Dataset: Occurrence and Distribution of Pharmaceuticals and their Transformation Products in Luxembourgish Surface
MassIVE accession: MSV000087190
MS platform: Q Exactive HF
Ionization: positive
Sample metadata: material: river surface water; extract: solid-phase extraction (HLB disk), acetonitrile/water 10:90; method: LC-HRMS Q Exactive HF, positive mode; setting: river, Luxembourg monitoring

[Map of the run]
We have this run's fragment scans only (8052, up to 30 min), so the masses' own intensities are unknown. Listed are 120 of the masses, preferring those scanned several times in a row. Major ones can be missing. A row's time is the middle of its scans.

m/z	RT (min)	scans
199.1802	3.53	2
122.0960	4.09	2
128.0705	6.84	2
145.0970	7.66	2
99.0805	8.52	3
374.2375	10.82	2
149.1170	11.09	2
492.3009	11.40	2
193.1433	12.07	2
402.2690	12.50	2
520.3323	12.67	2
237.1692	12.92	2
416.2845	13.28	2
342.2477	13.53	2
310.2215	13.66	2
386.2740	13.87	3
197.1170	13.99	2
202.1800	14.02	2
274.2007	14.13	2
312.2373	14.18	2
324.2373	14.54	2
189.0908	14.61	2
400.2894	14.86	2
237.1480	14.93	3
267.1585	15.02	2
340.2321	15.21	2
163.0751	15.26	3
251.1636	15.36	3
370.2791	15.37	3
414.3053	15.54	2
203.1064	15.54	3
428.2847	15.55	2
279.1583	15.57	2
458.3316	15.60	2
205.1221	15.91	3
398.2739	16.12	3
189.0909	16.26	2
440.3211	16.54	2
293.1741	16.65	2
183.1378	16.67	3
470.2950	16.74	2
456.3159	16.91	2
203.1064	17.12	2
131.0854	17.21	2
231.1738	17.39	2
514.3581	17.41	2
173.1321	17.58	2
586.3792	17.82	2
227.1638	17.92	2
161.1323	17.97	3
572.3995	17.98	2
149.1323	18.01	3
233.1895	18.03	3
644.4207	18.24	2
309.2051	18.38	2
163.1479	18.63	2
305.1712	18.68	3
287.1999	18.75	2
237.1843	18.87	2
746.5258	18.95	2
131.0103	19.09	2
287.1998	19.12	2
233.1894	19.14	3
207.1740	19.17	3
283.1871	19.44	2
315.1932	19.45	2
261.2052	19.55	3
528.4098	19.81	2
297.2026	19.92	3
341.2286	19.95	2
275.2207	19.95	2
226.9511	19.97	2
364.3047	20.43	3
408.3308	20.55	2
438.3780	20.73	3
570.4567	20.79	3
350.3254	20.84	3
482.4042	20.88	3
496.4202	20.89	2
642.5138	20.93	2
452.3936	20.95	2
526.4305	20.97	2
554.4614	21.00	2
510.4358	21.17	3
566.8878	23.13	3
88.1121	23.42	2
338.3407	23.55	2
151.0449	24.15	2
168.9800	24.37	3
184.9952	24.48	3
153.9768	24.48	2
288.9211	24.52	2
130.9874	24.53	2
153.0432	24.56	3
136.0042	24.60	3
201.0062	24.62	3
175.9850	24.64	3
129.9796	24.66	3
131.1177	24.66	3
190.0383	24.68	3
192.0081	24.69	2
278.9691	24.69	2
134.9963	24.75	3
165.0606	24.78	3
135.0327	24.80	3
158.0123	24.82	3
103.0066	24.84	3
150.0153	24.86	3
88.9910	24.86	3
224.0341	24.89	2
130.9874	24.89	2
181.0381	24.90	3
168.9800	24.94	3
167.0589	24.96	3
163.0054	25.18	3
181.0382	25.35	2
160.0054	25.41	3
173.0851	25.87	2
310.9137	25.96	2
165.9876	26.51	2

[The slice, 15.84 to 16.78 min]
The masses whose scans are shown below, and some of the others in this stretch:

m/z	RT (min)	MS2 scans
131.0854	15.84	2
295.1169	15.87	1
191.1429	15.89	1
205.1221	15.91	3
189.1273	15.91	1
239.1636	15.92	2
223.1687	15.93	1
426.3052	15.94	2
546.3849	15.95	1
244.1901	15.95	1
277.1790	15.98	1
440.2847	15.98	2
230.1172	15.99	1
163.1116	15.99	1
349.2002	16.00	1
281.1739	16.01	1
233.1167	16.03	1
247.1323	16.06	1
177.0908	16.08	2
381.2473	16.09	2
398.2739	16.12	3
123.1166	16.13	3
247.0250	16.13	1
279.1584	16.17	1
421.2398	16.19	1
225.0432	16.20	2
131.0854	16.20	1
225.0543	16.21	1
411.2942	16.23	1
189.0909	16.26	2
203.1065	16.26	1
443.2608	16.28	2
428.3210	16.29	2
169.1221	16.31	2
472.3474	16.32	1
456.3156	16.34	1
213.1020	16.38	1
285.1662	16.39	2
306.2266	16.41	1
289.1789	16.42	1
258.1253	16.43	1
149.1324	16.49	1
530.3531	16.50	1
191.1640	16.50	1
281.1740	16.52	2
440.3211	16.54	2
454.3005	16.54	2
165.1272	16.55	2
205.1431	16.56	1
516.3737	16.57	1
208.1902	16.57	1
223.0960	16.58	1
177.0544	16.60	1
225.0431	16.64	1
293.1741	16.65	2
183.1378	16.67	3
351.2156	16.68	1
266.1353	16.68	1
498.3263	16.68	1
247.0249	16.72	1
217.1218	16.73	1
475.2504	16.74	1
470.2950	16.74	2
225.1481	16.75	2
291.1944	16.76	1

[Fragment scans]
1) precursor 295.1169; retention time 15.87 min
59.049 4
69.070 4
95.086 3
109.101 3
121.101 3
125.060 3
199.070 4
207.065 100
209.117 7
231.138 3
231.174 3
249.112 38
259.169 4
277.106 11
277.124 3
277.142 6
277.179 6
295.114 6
Likely formula C15H18O6 ([M+H]+, ion C15H19O6+).
Possible structures for C15H18O6 [M+H]+ (probability): COc1c(C)c2c(c(O)c1CCC(C)C(=O)O)C(=O)OC2 (34%) | COc1c(CCC(C)C(=O)O)c(O)c(C)c2c1C(=O)OC2 (11%) | not listed (55%)
Annotated peaks: 69.070: C5H9+ | 207.065: C11H11O4+ | 209.117: C12H17O3+ | 249.112: C14H17O4+ | 277.106: C15H17O5+ | 295.114: precursor

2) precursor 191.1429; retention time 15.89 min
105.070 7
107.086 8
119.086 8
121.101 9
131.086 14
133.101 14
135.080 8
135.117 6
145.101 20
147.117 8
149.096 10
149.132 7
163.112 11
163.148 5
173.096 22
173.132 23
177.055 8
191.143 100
Composition C13H19O+; not identified further.
Annotated peaks: 105.070: C8H9+ | 107.086: C8H11+ | 119.086: C9H11+ | 121.101: C9H13+ | 131.086: C10H11+ | 133.101: C10H13+ | 135.080: C9H11O+ | 135.117: C10H15+ | 145.101: C11H13+ | 147.117: C11H15+ | 149.096: C10H13O+ | 149.132: C11H17+ | 163.112: C11H15O+ | 163.148: C12H19+ | 173.132: C13H17+ | 191.143: precursor

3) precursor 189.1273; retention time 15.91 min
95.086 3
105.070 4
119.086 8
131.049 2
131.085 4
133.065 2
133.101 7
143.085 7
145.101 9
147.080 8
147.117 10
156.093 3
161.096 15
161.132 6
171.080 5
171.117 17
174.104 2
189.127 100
Composition C13H17O+; not identified further.
Annotated peaks: 95.086: C7H11+ | 105.070: C8H9+ | 119.086: C9H11+ | 131.049: C9H7O+ | 131.085: C10H11+ | 133.065: C9H9O+ | 133.101: C10H13+ | 143.085: C11H11+ | 145.101: C11H13+ | 147.080: C10H11O+ | 147.117: C11H15+ | 156.093: C12H12+• | 161.096: C11H13O+ | 161.132: C12H17+ | 171.117: C13H15+ | 174.104: C12H14O+• | 189.127: precursor

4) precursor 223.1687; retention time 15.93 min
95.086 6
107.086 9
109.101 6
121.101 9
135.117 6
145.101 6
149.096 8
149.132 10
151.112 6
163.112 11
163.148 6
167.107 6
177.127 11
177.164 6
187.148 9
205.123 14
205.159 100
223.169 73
Likely formula C14H22O2 ([M+H]+, ion C14H23O2+).
Annotated peaks: 95.086: C7H11+ | 107.086: C8H11+ | 109.101: C8H13+ | 121.101: C9H13+ | 135.117: C10H15+ | 145.101: C11H13+ | 149.096: C10H13O+ | 149.132: C11H17+ | 151.112: C10H15O+ | 163.112: C11H15O+ | 163.148: C12H19+ | 167.107: C10H15O2+ | 177.127: C12H17O+ | 177.164: C13H21+ | 187.148: C14H19+ | 205.159: C14H21O+ | 223.169: precursor

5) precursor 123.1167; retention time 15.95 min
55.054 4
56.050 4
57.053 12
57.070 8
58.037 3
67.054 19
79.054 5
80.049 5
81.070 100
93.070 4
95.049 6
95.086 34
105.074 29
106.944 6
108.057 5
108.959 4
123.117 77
Composition C9H15+; not identified further.
Annotated peaks: 57.070: C4H9+ | 67.054: C5H7+ | 79.054: C6H7+ | 81.070: C6H9+ | 95.086: C7H11+ | 123.117: precursor

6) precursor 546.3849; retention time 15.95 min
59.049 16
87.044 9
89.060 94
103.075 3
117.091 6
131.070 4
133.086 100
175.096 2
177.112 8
Likely formula C25H52O11 ([M+NH4]+, ion C25H56NO11+).
Possible structures for C25H52O11 [M+NH4]+ (probability): CC(CO)OCC(C)OCC(C)OCC(C)OCC(C)OCCOCCOCCOCCOCCO (in silico) (11%) | CC(O)COC(C)COC(C)COC(C)COC(C)COCCOCCOCCOCCOCCO (in silico) (5%) | not listed (84%)
Annotated peaks: 59.049: C3H7O+ | 87.044: C4H7O2+ | 89.060: C4H9O2+ | 117.091: C6H13O2+ | 133.086: C6H13O3+ | 177.112: C8H17O4+

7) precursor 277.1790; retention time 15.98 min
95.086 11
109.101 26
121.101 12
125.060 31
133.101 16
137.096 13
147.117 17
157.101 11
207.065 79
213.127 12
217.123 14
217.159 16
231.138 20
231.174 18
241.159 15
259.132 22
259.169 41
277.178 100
Composition C17H25O3+; not identified further.
Annotated peaks: 95.086: C7H11+ | 109.101: C8H13+ | 121.101: C9H13+ | 125.060: C7H9O2+ | 133.101: C10H13+ | 137.096: C9H13O+ | 147.117: C11H15+ | 157.101: C12H13+ | 213.127: C15H17O+ | 217.123: C14H17O2+ | 217.159: C15H21O+ | 231.138: C15H19O2+ | 231.174: C16H23O+ | 241.159: C17H21O+ | 259.169: C17H23O2+ | 277.178: precursor

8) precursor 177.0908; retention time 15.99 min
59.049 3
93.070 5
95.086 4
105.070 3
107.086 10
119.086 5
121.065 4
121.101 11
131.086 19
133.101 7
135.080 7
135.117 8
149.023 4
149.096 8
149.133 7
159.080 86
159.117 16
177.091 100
Composition C11H13O2+; not identified further.
Annotated peaks: 93.070: C7H9+ | 95.086: C7H11+ | 107.086: C8H11+ | 119.086: C9H11+ | 121.065: C8H9O+ | 121.101: C9H13+ | 131.086: C10H11+ | 133.101: C10H13+ | 135.080: C9H11O+ | 149.096: C10H13O+ | 159.080: C11H11O+ | 177.091: precursor

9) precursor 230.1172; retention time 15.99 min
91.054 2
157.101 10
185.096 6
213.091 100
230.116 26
Composition C14H16NO2+; not identified further.
Annotated peaks: 157.101: C12H13+ | 185.096: C13H13O+ | 213.091: C14H13O2+ | 230.116: precursor

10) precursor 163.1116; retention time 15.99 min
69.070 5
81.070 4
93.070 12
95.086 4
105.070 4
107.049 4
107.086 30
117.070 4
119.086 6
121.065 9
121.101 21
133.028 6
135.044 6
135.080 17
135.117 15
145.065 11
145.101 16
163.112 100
Composition C11H15O+; not identified further.
Annotated peaks: 69.070: C5H9+ | 81.070: C6H9+ | 93.070: C7H9+ | 95.086: C7H11+ | 105.070: C8H9+ | 107.049: C7H7O+ | 107.086: C8H11+ | 117.070: C9H9+ | 119.086: C9H11+ | 121.065: C8H9O+ | 121.101: C9H13+ | 135.080: C9H11O+ | 135.117: C10H15+ | 145.101: C11H13+ | 163.112: precursor

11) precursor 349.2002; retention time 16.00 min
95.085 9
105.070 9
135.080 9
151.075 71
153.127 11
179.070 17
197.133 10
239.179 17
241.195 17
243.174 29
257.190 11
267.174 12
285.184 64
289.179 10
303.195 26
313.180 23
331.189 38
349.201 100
Composition C20H29O5+; not identified further.
Annotated peaks: 95.085: C7H11+ | 105.070: C8H9+ | 135.080: C9H11O+ | 151.075: C9H11O2+ | 153.127: C10H17O+ | 179.070: C10H11O3+ | 197.133: C15H17+ | 239.179: C18H23+ | 241.195: C18H25+ | 243.174: C17H23O+ | 257.190: C18H25O+ | 267.174: C19H23O+ | 285.184: C19H25O2+ | 289.179: C18H25O3+ | 303.195: C19H27O3+ | 313.180: C20H25O3+ | 331.189: C20H27O4+ | 349.201: precursor

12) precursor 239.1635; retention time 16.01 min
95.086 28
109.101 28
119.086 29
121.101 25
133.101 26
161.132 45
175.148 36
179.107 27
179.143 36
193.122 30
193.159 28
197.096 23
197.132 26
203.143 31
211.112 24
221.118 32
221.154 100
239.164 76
Composition C14H23O3+; not identified further.
Annotated peaks: 95.086: C7H11+ | 109.101: C8H13+ | 119.086: C9H11+ | 121.101: C9H13+ | 133.101: C10H13+ | 161.132: C12H17+ | 175.148: C13H19+ | 179.107: C11H15O2+ | 179.143: C12H19O+ | 193.122: C12H17O2+ | 193.159: C13H21O+ | 203.143: C14H19O+ | 221.154: C14H21O2+ | 239.164: precursor

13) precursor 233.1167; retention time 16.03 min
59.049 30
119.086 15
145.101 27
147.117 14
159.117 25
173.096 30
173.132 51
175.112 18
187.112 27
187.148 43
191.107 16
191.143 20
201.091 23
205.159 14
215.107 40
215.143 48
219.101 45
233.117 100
Composition C14H17O3+; not identified further.
Annotated peaks: 59.049: C3H7O+ | 119.086: C9H11+ | 145.101: C11H13+ | 147.117: C11H15+ | 159.117: C12H15+ | 173.096: C12H13O+ | 175.112: C12H15O+ | 187.112: C13H15O+ | 191.107: C12H15O2+ | 201.091: C13H13O2+ | 215.107: C14H15O2+ | 219.101: C13H15O3+ | 233.117: precursor

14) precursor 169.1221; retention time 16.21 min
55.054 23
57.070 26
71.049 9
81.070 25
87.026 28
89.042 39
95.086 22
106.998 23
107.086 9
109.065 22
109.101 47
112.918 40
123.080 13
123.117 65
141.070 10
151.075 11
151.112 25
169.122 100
Likely formula C10H16O2 ([M+H]+, ion C10H17O2+).
Possible structures for C10H16O2 [M+H]+ (probability): Geranic acid, CC(C)=CCCC(C)=CC(=O)O (8%) | jasmolactone, CC=CCCC1CCCC(=O)O1 (8%) | UNII-X12NB2ST6R, CCC=CCCC1CCC(=O)O1 (5%) | 1,2-campholide, CC12CCC(CC(=O)O1)C2(C)C (5%) | not listed (74%)
Annotated peaks: 55.054: C4H7+ | 57.070: C4H9+ | 71.049: C4H7O+ | 81.070: C6H9+ | 95.086: C7H11+ | 107.086: C8H11+ | 109.065: C7H9O+ | 109.101: C8H13+ | 123.080: C8H11O+ | 123.117: C9H15+ | 151.112: C10H15O+ | 169.122: precursor

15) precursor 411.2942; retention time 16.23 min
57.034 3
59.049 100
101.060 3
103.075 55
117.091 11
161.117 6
Likely formula C20H42O8 ([M+H]+, ion C20H43O8+).
Annotated peaks: 59.049: C3H7O+ | 103.075: C5H11O2+ | 117.091: C6H13O2+ | 161.117: C8H17O3+

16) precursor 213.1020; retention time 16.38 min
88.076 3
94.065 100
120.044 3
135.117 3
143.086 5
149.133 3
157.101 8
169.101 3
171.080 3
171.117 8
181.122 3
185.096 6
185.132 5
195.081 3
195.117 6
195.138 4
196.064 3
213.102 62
Best structure, with high confidence: 1,3-Diphenylurea, O=C(Nc1ccccc1)Nc1ccccc1 (C13H12N2O, [M+H]+).
Possible structures for C13H12N2O [M+H]+ (probability): 1,3-Diphenylurea, O=C(Nc1ccccc1)Nc1ccccc1 (94%) | not listed (6%)
Annotated peaks: 94.065: C6H8N+ | 143.086: C11H11+ | 157.101: C12H13+ | 213.102: precursor

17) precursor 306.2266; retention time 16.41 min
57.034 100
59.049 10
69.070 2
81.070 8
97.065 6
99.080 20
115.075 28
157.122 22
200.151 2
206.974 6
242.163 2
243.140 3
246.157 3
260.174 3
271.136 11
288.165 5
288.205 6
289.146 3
Likely formula C15H28O5 ([M+NH4]+, ion C15H32NO5+).
Annotated peaks: 57.034: C3H5O+ | 59.049: C3H7O+ | 81.070: C6H9+ | 97.065: C6H9O+ | 99.080: C6H11O+ | 115.075: C6H11O2+ | 157.122: C9H17O2+

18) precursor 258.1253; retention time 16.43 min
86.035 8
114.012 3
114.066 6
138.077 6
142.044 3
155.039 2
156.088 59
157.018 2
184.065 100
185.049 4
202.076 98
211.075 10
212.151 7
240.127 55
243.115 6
Low-mass fragments fit 114.066 C4H8N3O+.

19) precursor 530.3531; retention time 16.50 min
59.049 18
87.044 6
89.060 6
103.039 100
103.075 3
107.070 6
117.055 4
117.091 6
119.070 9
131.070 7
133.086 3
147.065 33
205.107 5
Likely formula C24H48O11 ([M+NH4]+, ion C24H52NO11+).
Possible structures for C24H48O11 [M+NH4]+ (probability): CCOCCOCCOCCOCCOCCOCCOCCOCCOCC(=O)OC(C)(C)C (18%) | COCCOCCOCCOCCOCCOCCOCCOCCOCCC(=O)OC(C)(C)C (3%) | not listed (79%)
Annotated peaks: 59.049: C3H7O+ | 87.044: C4H7O2+ | 89.060: C4H9O2+ | 103.039: C4H7O3+ | 107.070: C4H11O3+ | 117.055: C5H9O3+ | 117.091: C6H13O2+ | 119.070: C5H11O3+ | 131.070: C6H11O3+ | 147.065: C6H11O4+ | 205.107: C9H17O5+

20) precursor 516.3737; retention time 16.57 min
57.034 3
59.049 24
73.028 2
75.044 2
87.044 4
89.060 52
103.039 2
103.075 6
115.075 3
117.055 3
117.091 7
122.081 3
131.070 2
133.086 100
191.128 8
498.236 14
Likely formula C24H50O10 ([M+NH4]+, ion C24H54NO10+).
Annotated peaks: 59.049: C3H7O+ | 87.044: C4H7O2+ | 89.060: C4H9O2+ | 103.075: C5H11O2+ | 117.091: C6H13O2+ | 133.086: C6H13O3+ | 191.128: C9H19O4+

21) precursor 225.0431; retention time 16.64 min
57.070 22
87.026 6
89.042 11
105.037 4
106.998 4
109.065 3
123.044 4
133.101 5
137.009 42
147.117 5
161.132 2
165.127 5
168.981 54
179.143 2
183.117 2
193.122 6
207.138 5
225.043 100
Best ion formula, uncertain: C8H17OS3+.
Possible structures for C8H16OS3 [M+H]+ (probability): CC1(C)CS(=O)CC(C)(C)SS1 (in silico) (7%) | Foetisulfide A, CCC(C)SSCC=C[S+](C)[O-] (5%) | not listed (88%)
Annotated peaks: 57.070: C4H9+ | 87.026: C4H7S+ | 89.042: C4H9S+ | 105.037: C4H9OS+ | 106.998: C3H7S2+ | 109.065: C7H9O+ | 137.009: C4H9OS2+ | 168.981: C4H9OS3+ | 225.043: precursor

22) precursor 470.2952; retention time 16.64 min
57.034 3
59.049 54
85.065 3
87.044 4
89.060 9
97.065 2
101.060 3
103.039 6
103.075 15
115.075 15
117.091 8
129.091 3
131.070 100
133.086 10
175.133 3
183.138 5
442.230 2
Likely formula C21H40O10 ([M+NH4]+, ion C21H44NO10+).
Annotated peaks: 59.049: C3H7O+ | 87.044: C4H7O2+ | 89.060: C4H9O2+ | 103.039: C4H7O3+ | 103.075: C5H11O2+ | 115.075: C6H11O2+ | 117.091: C6H13O2+ | 131.070: C6H11O3+ | 133.086: C6H13O3+ | 183.138: C11H19O2+

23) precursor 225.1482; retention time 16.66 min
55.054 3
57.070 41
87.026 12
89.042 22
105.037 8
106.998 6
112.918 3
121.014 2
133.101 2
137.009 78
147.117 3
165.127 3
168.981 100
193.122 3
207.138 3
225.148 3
Composition C13H21O3+; not identified further. This scan alone may not settle the call.

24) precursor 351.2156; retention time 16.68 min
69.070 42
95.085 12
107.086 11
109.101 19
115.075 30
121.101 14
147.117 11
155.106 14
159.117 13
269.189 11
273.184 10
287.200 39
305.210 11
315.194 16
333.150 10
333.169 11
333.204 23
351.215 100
Composition C20H31O5+; not identified further.
Annotated peaks: 69.070: C5H9+ | 95.085: C7H11+ | 107.086: C8H11+ | 109.101: C8H13+ | 115.075: C6H11O2+ | 121.101: C9H13+ | 147.117: C11H15+ | 155.106: C9H15O2+ | 159.117: C12H15+ | 269.189: C19H25O+ | 273.184: C18H25O2+ | 287.200: C19H27O2+ | 315.194: C20H27O3+ | 351.215: precursor

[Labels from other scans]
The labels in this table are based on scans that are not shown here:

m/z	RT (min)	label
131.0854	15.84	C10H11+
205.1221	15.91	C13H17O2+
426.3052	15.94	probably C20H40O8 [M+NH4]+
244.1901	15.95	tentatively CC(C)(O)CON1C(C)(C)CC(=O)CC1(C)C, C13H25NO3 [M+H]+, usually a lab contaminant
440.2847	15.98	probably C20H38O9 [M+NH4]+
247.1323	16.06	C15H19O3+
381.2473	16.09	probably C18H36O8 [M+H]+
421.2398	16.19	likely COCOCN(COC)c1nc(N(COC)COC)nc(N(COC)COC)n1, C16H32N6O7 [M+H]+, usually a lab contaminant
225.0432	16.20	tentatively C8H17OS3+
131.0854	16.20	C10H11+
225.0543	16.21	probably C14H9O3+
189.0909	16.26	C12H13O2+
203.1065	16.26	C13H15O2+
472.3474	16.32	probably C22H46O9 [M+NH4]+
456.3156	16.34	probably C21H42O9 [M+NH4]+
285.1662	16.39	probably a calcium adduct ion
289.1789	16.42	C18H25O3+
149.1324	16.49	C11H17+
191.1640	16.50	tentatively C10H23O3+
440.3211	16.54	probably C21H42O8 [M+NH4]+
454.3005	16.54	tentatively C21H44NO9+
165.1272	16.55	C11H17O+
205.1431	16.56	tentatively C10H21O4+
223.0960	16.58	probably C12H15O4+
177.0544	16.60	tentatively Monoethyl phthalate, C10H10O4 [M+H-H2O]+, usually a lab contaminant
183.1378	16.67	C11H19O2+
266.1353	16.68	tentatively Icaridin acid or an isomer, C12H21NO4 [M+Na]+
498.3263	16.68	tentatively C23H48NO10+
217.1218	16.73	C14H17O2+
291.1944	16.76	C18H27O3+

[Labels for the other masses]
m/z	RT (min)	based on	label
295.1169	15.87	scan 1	probably C15H18O6 [M+H]+
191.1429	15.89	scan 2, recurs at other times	C13H19O+ (perhaps background, or a peak's tail)
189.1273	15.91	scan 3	C13H17O+
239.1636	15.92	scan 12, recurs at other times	C14H23O3+ (perhaps background, or a peak's tail)
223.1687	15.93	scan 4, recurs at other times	probably C14H22O2 [M+H]+ (perhaps background, or a peak's tail)
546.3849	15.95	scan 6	probably C25H52O11 [M+NH4]+, in a PEG-type series, so probably a contaminant
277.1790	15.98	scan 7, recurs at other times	C17H25O3+ (perhaps background, or a peak's tail)
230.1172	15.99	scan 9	C14H16NO2+
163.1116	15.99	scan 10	C11H15O+
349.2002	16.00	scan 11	C20H29O5+
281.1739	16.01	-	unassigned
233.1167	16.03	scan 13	C14H17O3+
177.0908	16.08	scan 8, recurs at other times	C11H13O2+ (perhaps background, or a peak's tail)
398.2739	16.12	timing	probably [M+NH4]+ of the molecule that gives 381.2473 (C18H36O8)
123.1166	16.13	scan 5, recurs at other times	C9H15+ (perhaps background, or a peak's tail)
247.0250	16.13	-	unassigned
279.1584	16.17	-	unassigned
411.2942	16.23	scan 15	probably C20H42O8 [M+H]+
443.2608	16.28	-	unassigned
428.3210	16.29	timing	probably [M+NH4]+ of the molecule that gives 411.2942 (C20H42O8)
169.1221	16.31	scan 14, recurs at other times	probably C10H16O2 [M+H]+ (perhaps background, or a peak's tail)
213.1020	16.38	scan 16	1,3-Diphenylurea, C13H12N2O [M+H]+, usually a lab contaminant
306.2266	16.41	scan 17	probably C15H28O5 [M+NH4]+
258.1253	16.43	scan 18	unassigned
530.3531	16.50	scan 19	probably C24H48O11 [M+NH4]+
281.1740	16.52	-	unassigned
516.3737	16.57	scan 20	probably C24H50O10 [M+NH4]+
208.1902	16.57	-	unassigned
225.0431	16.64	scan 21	tentatively C8H17OS3+
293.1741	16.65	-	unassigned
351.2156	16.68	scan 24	C20H31O5+
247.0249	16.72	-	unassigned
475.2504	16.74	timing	probably [M+Na]+ of the molecule that gives 470.2950 (C21H40O10)
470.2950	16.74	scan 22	probably C21H40O10 [M+NH4]+
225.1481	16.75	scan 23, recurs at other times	probably C13H21O3+ (perhaps background, or a peak's tail)

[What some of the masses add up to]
- At 16.09 min, 2 masses probably come from one molecule, C18H36O8: 381.2473 [M+H]+ and 398.2739 [M+NH4]+.
- At 16.23 min, 2 masses probably come from one molecule, C20H42O8: 411.2942 [M+H]+ and 428.3210 [M+NH4]+.
- At 16.74 min, 2 masses probably come from one molecule, C21H40O10: 470.2950 [M+NH4]+ and 475.2504 [M+Na]+.